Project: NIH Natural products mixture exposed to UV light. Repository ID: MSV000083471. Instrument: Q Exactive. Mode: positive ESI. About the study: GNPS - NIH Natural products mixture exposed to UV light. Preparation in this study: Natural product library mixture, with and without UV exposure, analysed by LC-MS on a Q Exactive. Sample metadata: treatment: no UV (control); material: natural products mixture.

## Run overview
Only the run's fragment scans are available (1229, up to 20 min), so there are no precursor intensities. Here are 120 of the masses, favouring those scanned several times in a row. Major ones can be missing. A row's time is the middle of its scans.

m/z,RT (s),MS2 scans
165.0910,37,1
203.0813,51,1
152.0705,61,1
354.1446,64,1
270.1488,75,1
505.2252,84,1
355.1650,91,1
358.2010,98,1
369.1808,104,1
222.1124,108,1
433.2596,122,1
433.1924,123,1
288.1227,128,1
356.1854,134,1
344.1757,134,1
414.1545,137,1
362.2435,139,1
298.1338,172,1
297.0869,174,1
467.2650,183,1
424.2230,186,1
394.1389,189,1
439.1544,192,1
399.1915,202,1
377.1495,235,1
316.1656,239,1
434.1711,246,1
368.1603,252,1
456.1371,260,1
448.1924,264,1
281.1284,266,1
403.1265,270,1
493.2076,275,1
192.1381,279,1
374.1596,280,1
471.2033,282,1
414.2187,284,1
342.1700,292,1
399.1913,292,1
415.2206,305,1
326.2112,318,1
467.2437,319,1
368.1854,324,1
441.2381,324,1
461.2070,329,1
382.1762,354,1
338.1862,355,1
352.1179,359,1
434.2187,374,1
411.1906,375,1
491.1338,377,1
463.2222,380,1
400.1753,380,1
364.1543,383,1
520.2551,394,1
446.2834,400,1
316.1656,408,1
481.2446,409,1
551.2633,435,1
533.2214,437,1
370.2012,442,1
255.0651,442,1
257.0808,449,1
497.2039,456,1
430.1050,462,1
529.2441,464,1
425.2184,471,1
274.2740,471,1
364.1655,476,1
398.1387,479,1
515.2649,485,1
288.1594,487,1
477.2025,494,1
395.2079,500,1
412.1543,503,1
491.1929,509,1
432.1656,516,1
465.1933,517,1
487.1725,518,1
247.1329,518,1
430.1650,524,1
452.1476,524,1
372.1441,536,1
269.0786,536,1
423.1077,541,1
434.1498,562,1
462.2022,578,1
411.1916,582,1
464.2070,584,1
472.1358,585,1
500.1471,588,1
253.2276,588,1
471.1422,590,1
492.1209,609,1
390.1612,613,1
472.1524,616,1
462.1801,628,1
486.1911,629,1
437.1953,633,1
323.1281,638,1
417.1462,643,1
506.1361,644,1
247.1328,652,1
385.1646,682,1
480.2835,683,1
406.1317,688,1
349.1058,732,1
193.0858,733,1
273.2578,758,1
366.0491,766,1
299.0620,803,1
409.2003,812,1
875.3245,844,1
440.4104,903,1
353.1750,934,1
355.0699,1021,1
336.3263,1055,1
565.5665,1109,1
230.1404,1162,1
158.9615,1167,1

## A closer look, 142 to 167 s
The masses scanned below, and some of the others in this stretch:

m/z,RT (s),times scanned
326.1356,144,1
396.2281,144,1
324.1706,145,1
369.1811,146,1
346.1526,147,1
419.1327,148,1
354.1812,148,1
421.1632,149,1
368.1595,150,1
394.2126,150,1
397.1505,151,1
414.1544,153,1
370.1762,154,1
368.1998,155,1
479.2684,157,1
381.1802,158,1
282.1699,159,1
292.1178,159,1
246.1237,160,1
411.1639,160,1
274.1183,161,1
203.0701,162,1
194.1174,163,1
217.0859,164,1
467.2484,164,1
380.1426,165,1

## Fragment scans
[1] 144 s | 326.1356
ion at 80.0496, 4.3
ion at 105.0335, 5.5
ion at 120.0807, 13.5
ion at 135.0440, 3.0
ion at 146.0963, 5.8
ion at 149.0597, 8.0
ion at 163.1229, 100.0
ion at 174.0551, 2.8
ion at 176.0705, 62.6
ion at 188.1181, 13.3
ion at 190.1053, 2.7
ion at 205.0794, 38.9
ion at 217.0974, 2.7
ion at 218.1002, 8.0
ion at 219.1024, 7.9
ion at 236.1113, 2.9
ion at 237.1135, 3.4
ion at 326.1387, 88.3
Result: Low-mass fragments fit 163.1229 C10H15N2+, 146.0963 C10H12N+, 120.0807 C8H10N+. No formula scored well. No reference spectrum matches.

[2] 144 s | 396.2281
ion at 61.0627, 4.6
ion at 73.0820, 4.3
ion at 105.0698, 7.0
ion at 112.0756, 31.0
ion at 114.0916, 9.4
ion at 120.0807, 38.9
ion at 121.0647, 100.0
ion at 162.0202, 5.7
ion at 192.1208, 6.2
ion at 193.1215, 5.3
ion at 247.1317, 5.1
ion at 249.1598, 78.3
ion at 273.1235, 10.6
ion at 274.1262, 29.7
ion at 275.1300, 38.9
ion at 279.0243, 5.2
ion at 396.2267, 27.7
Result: Tentatively COc1ccc(CNC(=O)C2CCN(C(=O)C(N)Cc3ccccc3)CC2)cc1 (C23H29N3O3, [M+H]+). Class: Carboxylic acids and derivatives.
Structure candidates for C23H29N3O3 [M+H]+, most likely first:
COc1ccc(CNC(=O)C2CCN(C(=O)C(N)Cc3ccccc3)CC2)cc1 (0.63)
not listed (0.37)
Fragment ions:
105.0698 = C8H9+
112.0756 = C6H10NO+
114.0916 = C6H12NO+
120.0807 = C8H10N+
121.0647 = C8H9O+
193.1215 = C12H17O2+
249.1598 = C14H21N2O2+
273.1235 = C15H17N2O3+
275.1300 = C19H17NO+•
396.2267 = C23H30N3O3+ precursor

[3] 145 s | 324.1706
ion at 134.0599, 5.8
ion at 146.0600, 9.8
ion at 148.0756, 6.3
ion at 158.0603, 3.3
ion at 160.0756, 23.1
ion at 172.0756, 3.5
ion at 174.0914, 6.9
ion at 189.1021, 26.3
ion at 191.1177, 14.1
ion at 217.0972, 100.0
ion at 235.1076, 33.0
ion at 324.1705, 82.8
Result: Cc1cccc(NC(=O)N2CC3CC(C2)c2cccc(=O)n2C3)c1 or a close isomer (C19H21N3O2, [M+H]+). Class: Lupin alkaloids.
Structure candidates for C19H21N3O2 [M+H]+, most likely first:
Cc1cccc(NC(=O)N2CC3CC(C2)c2cccc(=O)n2C3)c1 (0.14)
Cc1ccc(NC(=O)N2CC3CC(C2)c2cccc(=O)n2C3)cc1 (in silico) (0.07)
Cc1ccccc1NC(=O)N1CC2CC(C1)c1cccc(=O)n1C2 (in silico) (0.05)
not listed (0.74)
Fragment ions:
134.0599 = C8H8NO+
146.0600 = C9H8NO+
148.0756 = C9H10NO+
160.0756 = C10H10NO+
174.0914 = C11H12NO+
189.1021 = C11H13N2O+
191.1177 = C11H15N2O+
217.0972 = C12H13N2O2+
324.1705 = C19H22N3O2+ precursor

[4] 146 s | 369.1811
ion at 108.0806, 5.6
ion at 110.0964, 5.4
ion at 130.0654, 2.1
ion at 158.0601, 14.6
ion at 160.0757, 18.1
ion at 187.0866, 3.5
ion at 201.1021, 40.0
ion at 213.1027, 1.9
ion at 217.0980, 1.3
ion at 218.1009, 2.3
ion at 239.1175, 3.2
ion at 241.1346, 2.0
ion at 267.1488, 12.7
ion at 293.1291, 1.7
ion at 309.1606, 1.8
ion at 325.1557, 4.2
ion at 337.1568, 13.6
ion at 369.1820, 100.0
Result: Mitraphylline, C21H24N2O4, [M+H]+, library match (level 2). SMILES COC(=O)C1=COC(C)C2CN3CCC4(C(=O)Nc5ccccc54)C3CC12. (Indolizidines).
Fragment ions:
108.0806 = C7H10N+
110.0964 = C7H12N+
130.0654 = C9H8N+
158.0601 = C10H8NO+
160.0757 = C10H10NO+
187.0866 = C11H11N2O+
201.1021 = C12H13N2O+
213.1027 = C13H13N2O+
239.1175 = C15H15N2O+
267.1488 = C17H19N2O+
309.1606 = C19H21N2O2+ (*C1=COC(C)C2CN3CCC4(C(=O)Nc5ccccc54)C3CC12)
369.1820 = C21H25N2O4+ precursor

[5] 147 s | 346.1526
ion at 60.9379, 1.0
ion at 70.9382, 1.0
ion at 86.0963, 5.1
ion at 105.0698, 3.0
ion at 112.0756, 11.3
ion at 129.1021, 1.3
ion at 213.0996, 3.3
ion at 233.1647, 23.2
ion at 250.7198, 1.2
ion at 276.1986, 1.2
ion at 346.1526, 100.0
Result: Elutes with scan 3, and together they fit one molecule, C19H21N3O2, as [M+H]+ there and [M+Na]+ here. The ion is then C19H21N3NaO2+.

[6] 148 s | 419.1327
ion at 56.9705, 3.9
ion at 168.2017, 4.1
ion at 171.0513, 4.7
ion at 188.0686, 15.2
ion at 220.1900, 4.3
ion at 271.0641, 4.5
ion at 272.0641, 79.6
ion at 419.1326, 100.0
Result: Likely O=C1CN(C(=O)NCC(=O)NC(Cc2ccccc2)C(=O)O)c2ccccc2N1 or a close isomer (C20H20N4O5, [M+Na]+). Class: Carboxylic acids and derivatives. This ion alone may not settle the call.
Fragment ions:
171.0513 = C5H7N4O3+
188.0686 = C9H11NNaO2+
272.0641 = C11H11N3NaO4+
419.1326 = C20H20N4NaO5+ precursor

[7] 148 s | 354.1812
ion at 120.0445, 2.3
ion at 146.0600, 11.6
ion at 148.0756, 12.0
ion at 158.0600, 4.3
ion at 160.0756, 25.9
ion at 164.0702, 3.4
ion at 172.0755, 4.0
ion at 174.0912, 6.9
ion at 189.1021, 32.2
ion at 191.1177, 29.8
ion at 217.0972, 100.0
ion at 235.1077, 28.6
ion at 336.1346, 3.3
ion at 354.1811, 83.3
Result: [M+H]+ of C20H23N3O3; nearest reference c1(NC(=O)N2CC3CC(C2)c2cccc(=O)n2C3)ccc(OCC)cc1, or a close isomer. Belongs to Alkaloids and derivatives > Lupin alkaloids.
Fragment ions:
146.0600 = C9H8NO+
148.0756 = C9H10NO+
158.0600 = C10H8NO+
160.0756 = C10H10NO+
164.0702 = C9H10NO2+
172.0755 = C11H10NO+
174.0912 = C11H12NO+
189.1021 = C11H13N2O+
191.1177 = C11H15N2O+
217.0972 = C12H13N2O2+
235.1077 = C12H15N2O3+
354.1811 = C20H24N3O3+ precursor

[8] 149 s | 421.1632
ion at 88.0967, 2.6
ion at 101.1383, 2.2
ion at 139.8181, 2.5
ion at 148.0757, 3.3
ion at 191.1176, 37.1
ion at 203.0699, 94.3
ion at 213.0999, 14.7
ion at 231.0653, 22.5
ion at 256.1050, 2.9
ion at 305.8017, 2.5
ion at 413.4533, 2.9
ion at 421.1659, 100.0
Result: Formula candidates: C19H26N4O5P+, score 0.09. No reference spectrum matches.

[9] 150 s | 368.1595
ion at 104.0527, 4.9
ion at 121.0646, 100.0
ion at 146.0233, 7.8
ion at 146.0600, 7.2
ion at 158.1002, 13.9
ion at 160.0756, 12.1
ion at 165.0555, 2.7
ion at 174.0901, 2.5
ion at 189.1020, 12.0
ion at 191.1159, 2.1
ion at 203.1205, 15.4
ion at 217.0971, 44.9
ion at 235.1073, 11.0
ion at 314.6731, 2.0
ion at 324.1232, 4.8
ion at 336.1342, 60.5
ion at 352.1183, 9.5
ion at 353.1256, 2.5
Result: Precursor loses CH4O to 336.1342. Low-mass fragments fit 121.0646 C8H9O+. No formula scored well. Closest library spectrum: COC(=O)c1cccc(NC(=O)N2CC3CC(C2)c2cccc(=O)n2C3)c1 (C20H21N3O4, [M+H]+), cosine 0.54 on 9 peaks; too weak to name it.

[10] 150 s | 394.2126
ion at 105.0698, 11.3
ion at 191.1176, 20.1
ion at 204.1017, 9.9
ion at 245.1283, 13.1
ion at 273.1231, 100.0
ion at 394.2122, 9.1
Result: Likely CC(NC(=O)CCC(=O)N1CC2CC(C1)c1cccc(=O)n1C2)c1ccccc1 or a close isomer (C23H27N3O3, [M+H]+). Class: Lupin alkaloids.
Structure candidates for C23H27N3O3 [M+H]+, most likely first:
CC(NC(=O)CCC(=O)N1CC2CC(C1)c1cccc(=O)n1C2)c1ccccc1 (0.42)
not listed (0.58)
Fragment ions:
105.0698 = C8H9+
191.1176 = C11H15N2O+
204.1017 = C12H14NO2+
245.1283 = C14H17N2O2+
273.1231 = C15H17N2O3+
394.2122 = C23H28N3O3+ precursor

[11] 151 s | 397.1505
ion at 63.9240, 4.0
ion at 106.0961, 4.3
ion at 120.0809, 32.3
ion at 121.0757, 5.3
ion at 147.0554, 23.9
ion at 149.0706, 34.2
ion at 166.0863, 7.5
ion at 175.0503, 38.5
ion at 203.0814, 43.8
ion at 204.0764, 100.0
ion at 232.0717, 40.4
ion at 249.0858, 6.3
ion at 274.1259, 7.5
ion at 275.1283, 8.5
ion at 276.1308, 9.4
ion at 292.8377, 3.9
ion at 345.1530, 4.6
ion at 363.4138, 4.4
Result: Comes out with scan 6, and the two masses fit one molecule, C20H20N4O5, as [M+Na]+ there and [M+H]+ here. Level 3: C20H20N4O5 | [M+H]+ | O=C1CN(C(=O)NCC(=O)NC(Cc2ccccc2)C(=O)O)c2ccccc2N1 or isomer. (Organic acids and derivatives / Carboxylic acids and derivatives).
Fragment ions:
120.0809 = C8H10N+
121.0757 = C7H9N2+
147.0554 = C8H7N2O+
149.0706 = C8H9N2O+
175.0503 = C9H7N2O2+
203.0814 = C11H11N2O2+
204.0764 = C10H10N3O2+
232.0717 = C11H10N3O3+

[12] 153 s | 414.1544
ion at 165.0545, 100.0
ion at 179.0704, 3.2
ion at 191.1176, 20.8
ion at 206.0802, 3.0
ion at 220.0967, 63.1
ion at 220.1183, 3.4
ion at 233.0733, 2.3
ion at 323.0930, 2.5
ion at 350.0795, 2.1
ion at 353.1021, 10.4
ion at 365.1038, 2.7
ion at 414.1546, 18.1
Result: [M+H]+ of C22H23NO7, probably Noscapine, COc1ccc2c(c1OC)C(=O)OC2C1c2c(cc3c(c2OC)OCO3)CCN1C. Class: Tetrahydroisoquinolines.
Structure candidates for C22H23NO7 [M+H]+, most likely first:
Noscapine, COc1ccc2c(c1OC)C(=O)OC2C1c2c(cc3c(c2OC)OCO3)CCN1C (0.82)
COc1ccc2c(c1OC)C(=O)OC2C1Cc2c(cc3c(c2OC)OCO3)CN1C (0.05)
COc1ccc2c(c1OC)C(C1c3c(cc4c(c3OC)OCO4)CCN1C)OC2=O (0.03)
not listed (0.10)
Fragment ions:
165.0545 = C9H9O3+
220.0967 = C12H14NO3+ (*C1c2c(cc3c(c2OC)OCO3)CCN1C)
353.1021 = C20H17O6+ (C2H7NO lost)
414.1546 = C22H24NO7+ precursor

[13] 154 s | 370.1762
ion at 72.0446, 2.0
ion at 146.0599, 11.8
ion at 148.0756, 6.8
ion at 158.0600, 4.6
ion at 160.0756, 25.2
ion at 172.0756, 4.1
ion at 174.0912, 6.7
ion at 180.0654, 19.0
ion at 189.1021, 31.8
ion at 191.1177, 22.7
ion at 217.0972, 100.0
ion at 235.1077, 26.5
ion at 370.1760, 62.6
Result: C20H23N3O4, [M+H]+: c1c(OC)ccc(NC(=O)N2CC3CC(C2)c2cccc(=O)n2C3)c1OC or an isomer (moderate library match). The spectrum does not separate it from COc1ccc(OC)c(NC(=O)N2CC3CC(C2)c2cccc(=O)n2C3)c1. Belongs to Alkaloids and derivatives / Lupin alkaloids.
Fragment ions:
146.0599 = C9H8NO+
148.0756 = C9H10NO+
158.0600 = C10H8NO+
160.0756 = C10H10NO+
172.0756 = C11H10NO+
174.0912 = C11H12NO+
180.0654 = C9H10NO3+
189.1021 = C11H13N2O+
191.1177 = C11H15N2O+
217.0972 = C12H13N2O2+
235.1077 = C12H15N2O3+
370.1760 = C20H24N3O4+ precursor

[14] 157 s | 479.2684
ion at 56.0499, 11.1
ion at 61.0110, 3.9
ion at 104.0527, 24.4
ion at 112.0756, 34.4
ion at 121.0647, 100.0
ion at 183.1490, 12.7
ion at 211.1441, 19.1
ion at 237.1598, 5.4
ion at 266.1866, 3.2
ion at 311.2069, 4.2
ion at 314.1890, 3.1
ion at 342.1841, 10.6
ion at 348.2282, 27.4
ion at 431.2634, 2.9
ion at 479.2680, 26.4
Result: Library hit: COc1ccc(CNC(=O)C(NC(=O)C2CCN(C(=O)C(N)CCSC)CC2)C(C)C)cc1; C24H38N4O4S; [M+H]+. (Organic acids and derivatives > Carboxylic acids and derivatives).
Fragment ions:
104.0527 = C4H10NS+ (*C(N)CCSC)
112.0756 = C6H10NO+
121.0647 = C8H9O+ methoxybenzyl
183.1490 = C10H19N2O+
211.1441 = C11H19N2O2+
237.1598 = C13H21N2O2+ (*NC(C(=O)NCc1ccc(OC)cc1)C(C)C)
266.1866 = C14H24N3O2+
311.2069 = C15H27N4O3+
314.1890 = C15H28N3O2S+ (*C(NC(=O)C1CCN(C(=O)C(N)CCSC)CC1)C(C)C)
342.1841 = C16H28N3O3S+ (*C(=O)C(NC(=O)C1CCN(C(=O)C(N)CCSC)CC1)C(C)C)
348.2282 = C19H30N3O3+ (*N1CCC(C(=O)NC(C(=O)NCc2ccc(OC)cc2)C(C)C)CC1)
479.2680 = C24H39N4O4S+ precursor

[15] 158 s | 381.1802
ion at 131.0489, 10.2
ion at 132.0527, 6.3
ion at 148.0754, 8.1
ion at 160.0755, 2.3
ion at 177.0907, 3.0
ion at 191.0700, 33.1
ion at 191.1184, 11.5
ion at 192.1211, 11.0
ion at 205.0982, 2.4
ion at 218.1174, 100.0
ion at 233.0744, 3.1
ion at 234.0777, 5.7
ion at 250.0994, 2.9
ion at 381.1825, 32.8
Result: Ion formula probably C22H25N2O4+.
Structure candidates for C22H24N2O4 [M+H]+, most likely first:
CC(=O)c1cccc(NC(=O)CN2CCc3cc4c(cc3C2)OCCCO4)c1 (0.13)
not listed (0.87)
Fragment ions:
131.0489 = C9H7O+
148.0754 = C9H10NO+
191.0700 = C11H11O3+
191.1184 = C11H15N2O+
218.1174 = C13H16NO2+
381.1825 = C22H25N2O4+ precursor

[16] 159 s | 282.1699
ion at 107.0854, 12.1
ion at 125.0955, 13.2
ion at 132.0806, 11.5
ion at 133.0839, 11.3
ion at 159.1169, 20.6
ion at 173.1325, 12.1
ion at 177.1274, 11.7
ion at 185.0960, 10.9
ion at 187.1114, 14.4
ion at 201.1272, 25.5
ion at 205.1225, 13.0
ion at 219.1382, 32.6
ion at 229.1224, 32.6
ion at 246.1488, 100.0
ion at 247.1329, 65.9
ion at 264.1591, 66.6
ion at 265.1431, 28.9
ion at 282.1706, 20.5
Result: Neutral formula C15H23NO4 ([M+H]+); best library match Cycloheximide, SMILES CC1CC(C)C(=O)C(C(O)CC2CC(=O)N=C(O)C2)C1. (Organoheterocyclic compounds > Piperidines).
Fragment ions:
107.0854 = C8H11+
125.0955 = C8H13O+ (*C1CC(C)CC(C)C1=O)
159.1169 = C12H15+
173.1325 = C13H17+
177.1274 = C12H17O+
185.0960 = C13H13O+
187.1114 = C13H15O+
201.1272 = C14H17O+
205.1225 = C13H17O2+ (C2H7NO2 lost)
219.1382 = C14H19O2+ (CH5NO2 lost)
229.1224 = C15H17O2+ (2 H2O + NH3 lost)
246.1488 = C15H20NO2+ (2 H2O lost)
247.1329 = C15H19O3+ (H2O + NH3 lost)
264.1591 = C15H22NO3+ (H2O lost)
265.1431 = C15H21O4+ (NH3 lost)
282.1706 = C15H24NO4+ precursor

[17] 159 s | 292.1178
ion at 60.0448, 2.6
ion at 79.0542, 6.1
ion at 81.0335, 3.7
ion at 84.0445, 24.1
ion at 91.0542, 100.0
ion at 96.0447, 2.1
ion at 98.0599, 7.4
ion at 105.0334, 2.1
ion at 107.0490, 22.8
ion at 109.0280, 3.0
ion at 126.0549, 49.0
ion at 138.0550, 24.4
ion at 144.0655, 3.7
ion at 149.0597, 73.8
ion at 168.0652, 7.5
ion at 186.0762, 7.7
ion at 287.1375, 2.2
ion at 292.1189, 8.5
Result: Ion formula C15H18NO5+; adduct and structure open. Class: Pyranodioxins.
Fragment ions:
79.0542 = C6H7+
84.0445 = C4H6NO+
91.0542 = C7H7+
98.0599 = C5H8NO+
107.0490 = C7H7O+
126.0549 = C6H8NO2+
138.0550 = C7H8NO2+
149.0597 = C9H9O2+
168.0652 = C8H10NO3+
186.0762 = C8H12NO4+
292.1189 = C15H18NO5+ precursor

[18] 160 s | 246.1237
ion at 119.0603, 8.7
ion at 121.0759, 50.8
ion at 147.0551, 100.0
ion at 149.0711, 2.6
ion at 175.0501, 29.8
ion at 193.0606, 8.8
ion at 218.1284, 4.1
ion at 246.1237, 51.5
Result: Ion formula C13H16N3O2+; adduct and structure open. Class: Carboxylic acids and derivatives.
Fragment ions:
119.0603 = C7H7N2+
121.0759 = C7H9N2+
147.0551 = C8H7N2O+ (C5H9NO lost)
175.0501 = C9H7N2O2+ (C4H9N lost)
218.1284 = C12H16N3O+ (CO lost)
246.1237 = C13H16N3O2+ precursor

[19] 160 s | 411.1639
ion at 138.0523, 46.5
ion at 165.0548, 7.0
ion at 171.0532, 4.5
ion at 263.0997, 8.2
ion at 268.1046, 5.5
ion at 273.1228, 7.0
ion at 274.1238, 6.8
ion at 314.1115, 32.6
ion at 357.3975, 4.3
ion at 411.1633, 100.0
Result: Likely CC(C)C(NC(=O)N1CC(=O)Nc2ccccc21)C(=O)N1CCCC1C(=O)O or a close isomer (C19H24N4O5, [M+Na]+). Class: Carboxylic acids and derivatives.
Fragment ions:
138.0523 = C5H9NNaO2+
165.0548 = C9H9O3+
171.0532 = C8H8N2NaO+
263.0997 = C11H16N2NaO4+
268.1046 = C13H15N3NaO2+
273.1228 = C15H17N2O3+
314.1115 = C14H17N3NaO4+ (C5H7NO lost)
411.1633 = C19H24N4NaO5+ precursor

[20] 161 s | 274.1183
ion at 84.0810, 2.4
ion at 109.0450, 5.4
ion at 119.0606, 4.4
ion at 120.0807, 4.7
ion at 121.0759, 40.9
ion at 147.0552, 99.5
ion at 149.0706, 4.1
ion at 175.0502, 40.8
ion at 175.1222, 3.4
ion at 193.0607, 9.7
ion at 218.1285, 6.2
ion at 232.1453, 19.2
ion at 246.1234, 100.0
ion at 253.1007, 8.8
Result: Ion formula probably C14H16N3O3+.
Structure candidates for C14H17N3O4 [M+H-H2O]+, most likely first:
CC(C)C(NC(=O)N1CC(=O)Nc2ccccc21)C(=O)O (0.28)
CCCC(NC(=O)N1CC(=O)Nc2ccccc21)C(=O)O (0.03)
not listed (0.69)
Fragment ions:
119.0606 = C7H7N2+
120.0807 = C8H10N+
121.0759 = C7H9N2+
147.0552 = C8H7N2O+
149.0706 = C8H9N2O+
175.0502 = C9H7N2O2+ (C5H9NO lost)
193.0607 = C9H9N2O3+ (C5H7N lost)
218.1285 = C12H16N3O+ (C2O2 lost)
246.1234 = C13H16N3O2+ (CO lost)

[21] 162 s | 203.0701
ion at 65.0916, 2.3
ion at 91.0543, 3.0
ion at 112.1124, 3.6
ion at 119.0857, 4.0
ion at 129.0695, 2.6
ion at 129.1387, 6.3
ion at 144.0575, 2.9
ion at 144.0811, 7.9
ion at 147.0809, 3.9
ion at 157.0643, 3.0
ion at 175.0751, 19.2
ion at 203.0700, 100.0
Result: Ion formula probably C12H11O3+.
Fragment ions:
91.0543 = C7H7+
119.0857 = C9H11+ (C3O3 lost)
129.0695 = C10H9+ (C2H2O3 lost)
144.0575 = C10H8O+•
147.0809 = C10H11O+ (C2O2 lost)
157.0643 = C11H9O+ (CH2O2 lost)
175.0751 = C11H11O2+ (CO lost)
203.0700 = C12H11O3+ precursor

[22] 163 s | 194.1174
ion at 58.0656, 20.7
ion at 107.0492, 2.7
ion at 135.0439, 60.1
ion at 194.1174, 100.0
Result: Tentatively (4-carboxyphenyl)methyl-trimethylazanium, C[N+](C)(C)Cc1ccc(C(=O)O)cc1 or a related isomer (C11H16NO2, [M]+).
Structure candidates for C11H16NO2 [M]+, most likely first:
(4-carboxyphenyl)methyl-trimethylazanium, C[N+](C)(C)Cc1ccc(C(=O)O)cc1 (0.35)
(3-carboxyphenyl)methyl-trimethylazanium, C[N+](C)(C)Cc1cccc(C(=O)O)c1 (0.06)
not listed (0.59)
Fragment ions:
58.0656 = C3H8N+
107.0492 = C7H7O+ (C4H9NO lost)
135.0439 = C8H7O2+ (C3H9N lost)
194.1174 = C11H16NO2+ precursor

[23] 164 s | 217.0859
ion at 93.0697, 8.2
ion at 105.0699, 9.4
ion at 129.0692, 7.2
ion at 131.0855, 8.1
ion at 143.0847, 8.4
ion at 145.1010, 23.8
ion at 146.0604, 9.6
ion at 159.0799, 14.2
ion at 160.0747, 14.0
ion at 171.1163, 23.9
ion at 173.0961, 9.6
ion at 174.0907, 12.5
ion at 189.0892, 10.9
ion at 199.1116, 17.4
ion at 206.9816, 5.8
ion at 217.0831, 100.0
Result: Precursor loses CO2 to 173.0961, C2H2O3 to 143.0847, C3H2O3 to 131.0855. Low-mass fragments fit 159.0799 C11H11O+, 145.1010 C11H13+, 131.0855 C10H11+, 105.0699 C8H9+, 93.0697 C7H9+. No formula scored well. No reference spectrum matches.

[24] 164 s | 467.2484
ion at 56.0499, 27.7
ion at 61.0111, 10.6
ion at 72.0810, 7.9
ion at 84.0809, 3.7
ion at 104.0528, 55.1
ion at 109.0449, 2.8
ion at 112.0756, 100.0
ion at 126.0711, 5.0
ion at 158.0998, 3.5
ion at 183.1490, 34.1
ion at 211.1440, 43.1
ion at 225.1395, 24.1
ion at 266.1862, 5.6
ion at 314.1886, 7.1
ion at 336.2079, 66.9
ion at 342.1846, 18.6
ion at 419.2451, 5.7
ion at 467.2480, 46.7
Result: Level 3: C23H35FN4O3S | [M+H]+ | CSCCC(N)C(=O)N1CCC(C(=O)NC(C(=O)NCc2ccccc2F)C(C)C)CC1 or isomer.
Fragment ions:
104.0528 = C4H10NS+
109.0449 = C7H6F+
112.0756 = C6H10NO+
126.0711 = C7H9FN+
158.0998 = C8H16NS+
183.1490 = C10H19N2O+
211.1440 = C11H19N2O2+
225.1395 = C12H18FN2O+
266.1862 = C14H24N3O2+
314.1886 = C15H28N3O2S+
336.2079 = C18H27FN3O2+
342.1846 = C16H28N3O3S+
419.2451 = C22H32FN4O3+ (CH4S lost)
467.2480 = C23H36FN4O3S+ precursor

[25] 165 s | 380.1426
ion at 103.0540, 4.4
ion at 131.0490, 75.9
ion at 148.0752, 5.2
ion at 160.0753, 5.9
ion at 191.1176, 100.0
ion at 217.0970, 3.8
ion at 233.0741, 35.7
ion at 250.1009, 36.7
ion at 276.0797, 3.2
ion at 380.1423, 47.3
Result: C21H21N3O2S, [M+H]+: c1ccc(C=CC(=O)NC(=S)N2CC3CC(C2)c2cccc(=O)n2C3)cc1 or an isomer (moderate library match). (Alkaloids and derivatives / Lupin alkaloids).
Fragment ions:
103.0540 = C8H7+
131.0490 = C9H7O+
148.0752 = C9H10NO+
160.0753 = C10H10NO+
191.1176 = C11H15N2O+
233.0741 = C12H13N2OS+
250.1009 = C12H16N3OS+
276.0797 = C13H14N3O2S+
380.1423 = C21H22N3O2S+ precursor

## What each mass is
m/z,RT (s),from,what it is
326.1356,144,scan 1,no label
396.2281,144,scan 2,"tentatively COc1ccc(CNC(=O)C2CCN(C(=O)C(N)Cc3ccccc3)CC2)cc1, C23H29N3O3 [M+H]+"
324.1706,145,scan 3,"Cc1cccc(NC(=O)N2CC3CC(C2)c2cccc(=O)n2C3)c1 or an isomer, C19H21N3O2 [M+H]+"
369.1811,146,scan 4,"putatively Mitraphylline, C21H24N2O4 [M+H]+"
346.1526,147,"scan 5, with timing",probably [M+Na]+ of the molecule that gives 324.1706 (Cc1cccc(NC(=O)N2CC3CC(C2)c2cccc(=O)n2C3)c1 or an isomer)
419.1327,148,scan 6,"likely O=C1CN(C(=O)NCC(=O)NC(Cc2ccccc2)C(=O)O)c2ccccc2N1 or an isomer, C20H20N4O5 [M+Na]+"
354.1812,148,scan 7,"tentatively CCOc1ccc(NC(=O)N2CC3CC(C2)c2cccc(=O)n2C3)cc1 or an isomer, C20H23N3O3 [M+H]+"
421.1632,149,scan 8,no label
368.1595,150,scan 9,no label
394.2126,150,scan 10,"likely CC(NC(=O)CCC(=O)N1CC2CC(C1)c1cccc(=O)n1C2)c1ccccc1 or an isomer, C23H27N3O3 [M+H]+"
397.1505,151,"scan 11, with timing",probably [M+H]+ of the molecule that gives 419.1327 (C20H20N4O5)
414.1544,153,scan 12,"likely Noscapine, C22H23NO7 [M+H]+"
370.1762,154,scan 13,"tentatively COc1ccc(NC(=O)N2CC3CC(C2)c2cccc(=O)n2C3)c(OC)c1 or an isomer, C20H23N3O4 [M+H]+"
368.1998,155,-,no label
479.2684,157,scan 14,"putatively COc1ccc(CNC(=O)C(NC(=O)C2CCN(C(=O)C(N)CCSC)CC2)C(C)C)cc1, C24H38N4O4S [M+H]+"
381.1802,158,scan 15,tentatively C22H25N2O4+
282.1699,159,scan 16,"putatively Cycloheximide, C15H23NO4 [M+H]+"
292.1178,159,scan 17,C15H18NO5+
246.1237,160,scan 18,C13H16N3O2+
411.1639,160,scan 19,"likely CC(C)C(NC(=O)N1CC(=O)Nc2ccccc21)C(=O)N1CCCC1C(=O)O or an isomer, C19H24N4O5 [M+Na]+"
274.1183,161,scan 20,tentatively C14H16N3O3+
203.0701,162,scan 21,tentatively C12H11O3+
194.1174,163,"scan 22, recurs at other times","tentatively (4-carboxyphenyl)methyl-trimethylazanium or an isomer, C11H16NO2 [M]+, usually a lab contaminant (perhaps background, or a peak's tail)"
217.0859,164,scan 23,no label
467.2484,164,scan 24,"tentatively CSCCC(N)C(=O)N1CCC(C(=O)NC(C(=O)NCc2ccccc2F)C(C)C)CC1 or an isomer, C23H35FN4O3S [M+H]+"
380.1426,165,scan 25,"tentatively O=C(C=Cc1ccccc1)NC(=S)N1CC2CC(C1)c1cccc(=O)n1C2 or an isomer, C21H21N3O2S [M+H]+"

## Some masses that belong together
- At 145 s, 2 masses probably come from one molecule, Cc1cccc(NC(=O)N2CC3CC(C2)c2cccc(=O)n2C3)c1 or an isomer (C19H21N3O2): 324.1706 [M+H]+ and 346.1526 [M+Na]+.
- At 148 s, 2 masses probably come from one molecule, likely O=C1CN(C(=O)NCC(=O)NC(Cc2ccccc2)C(=O)O)c2ccccc2N1 or an isomer (C20H20N4O5): 419.1327 [M+Na]+ and 397.1505 [M+H]+.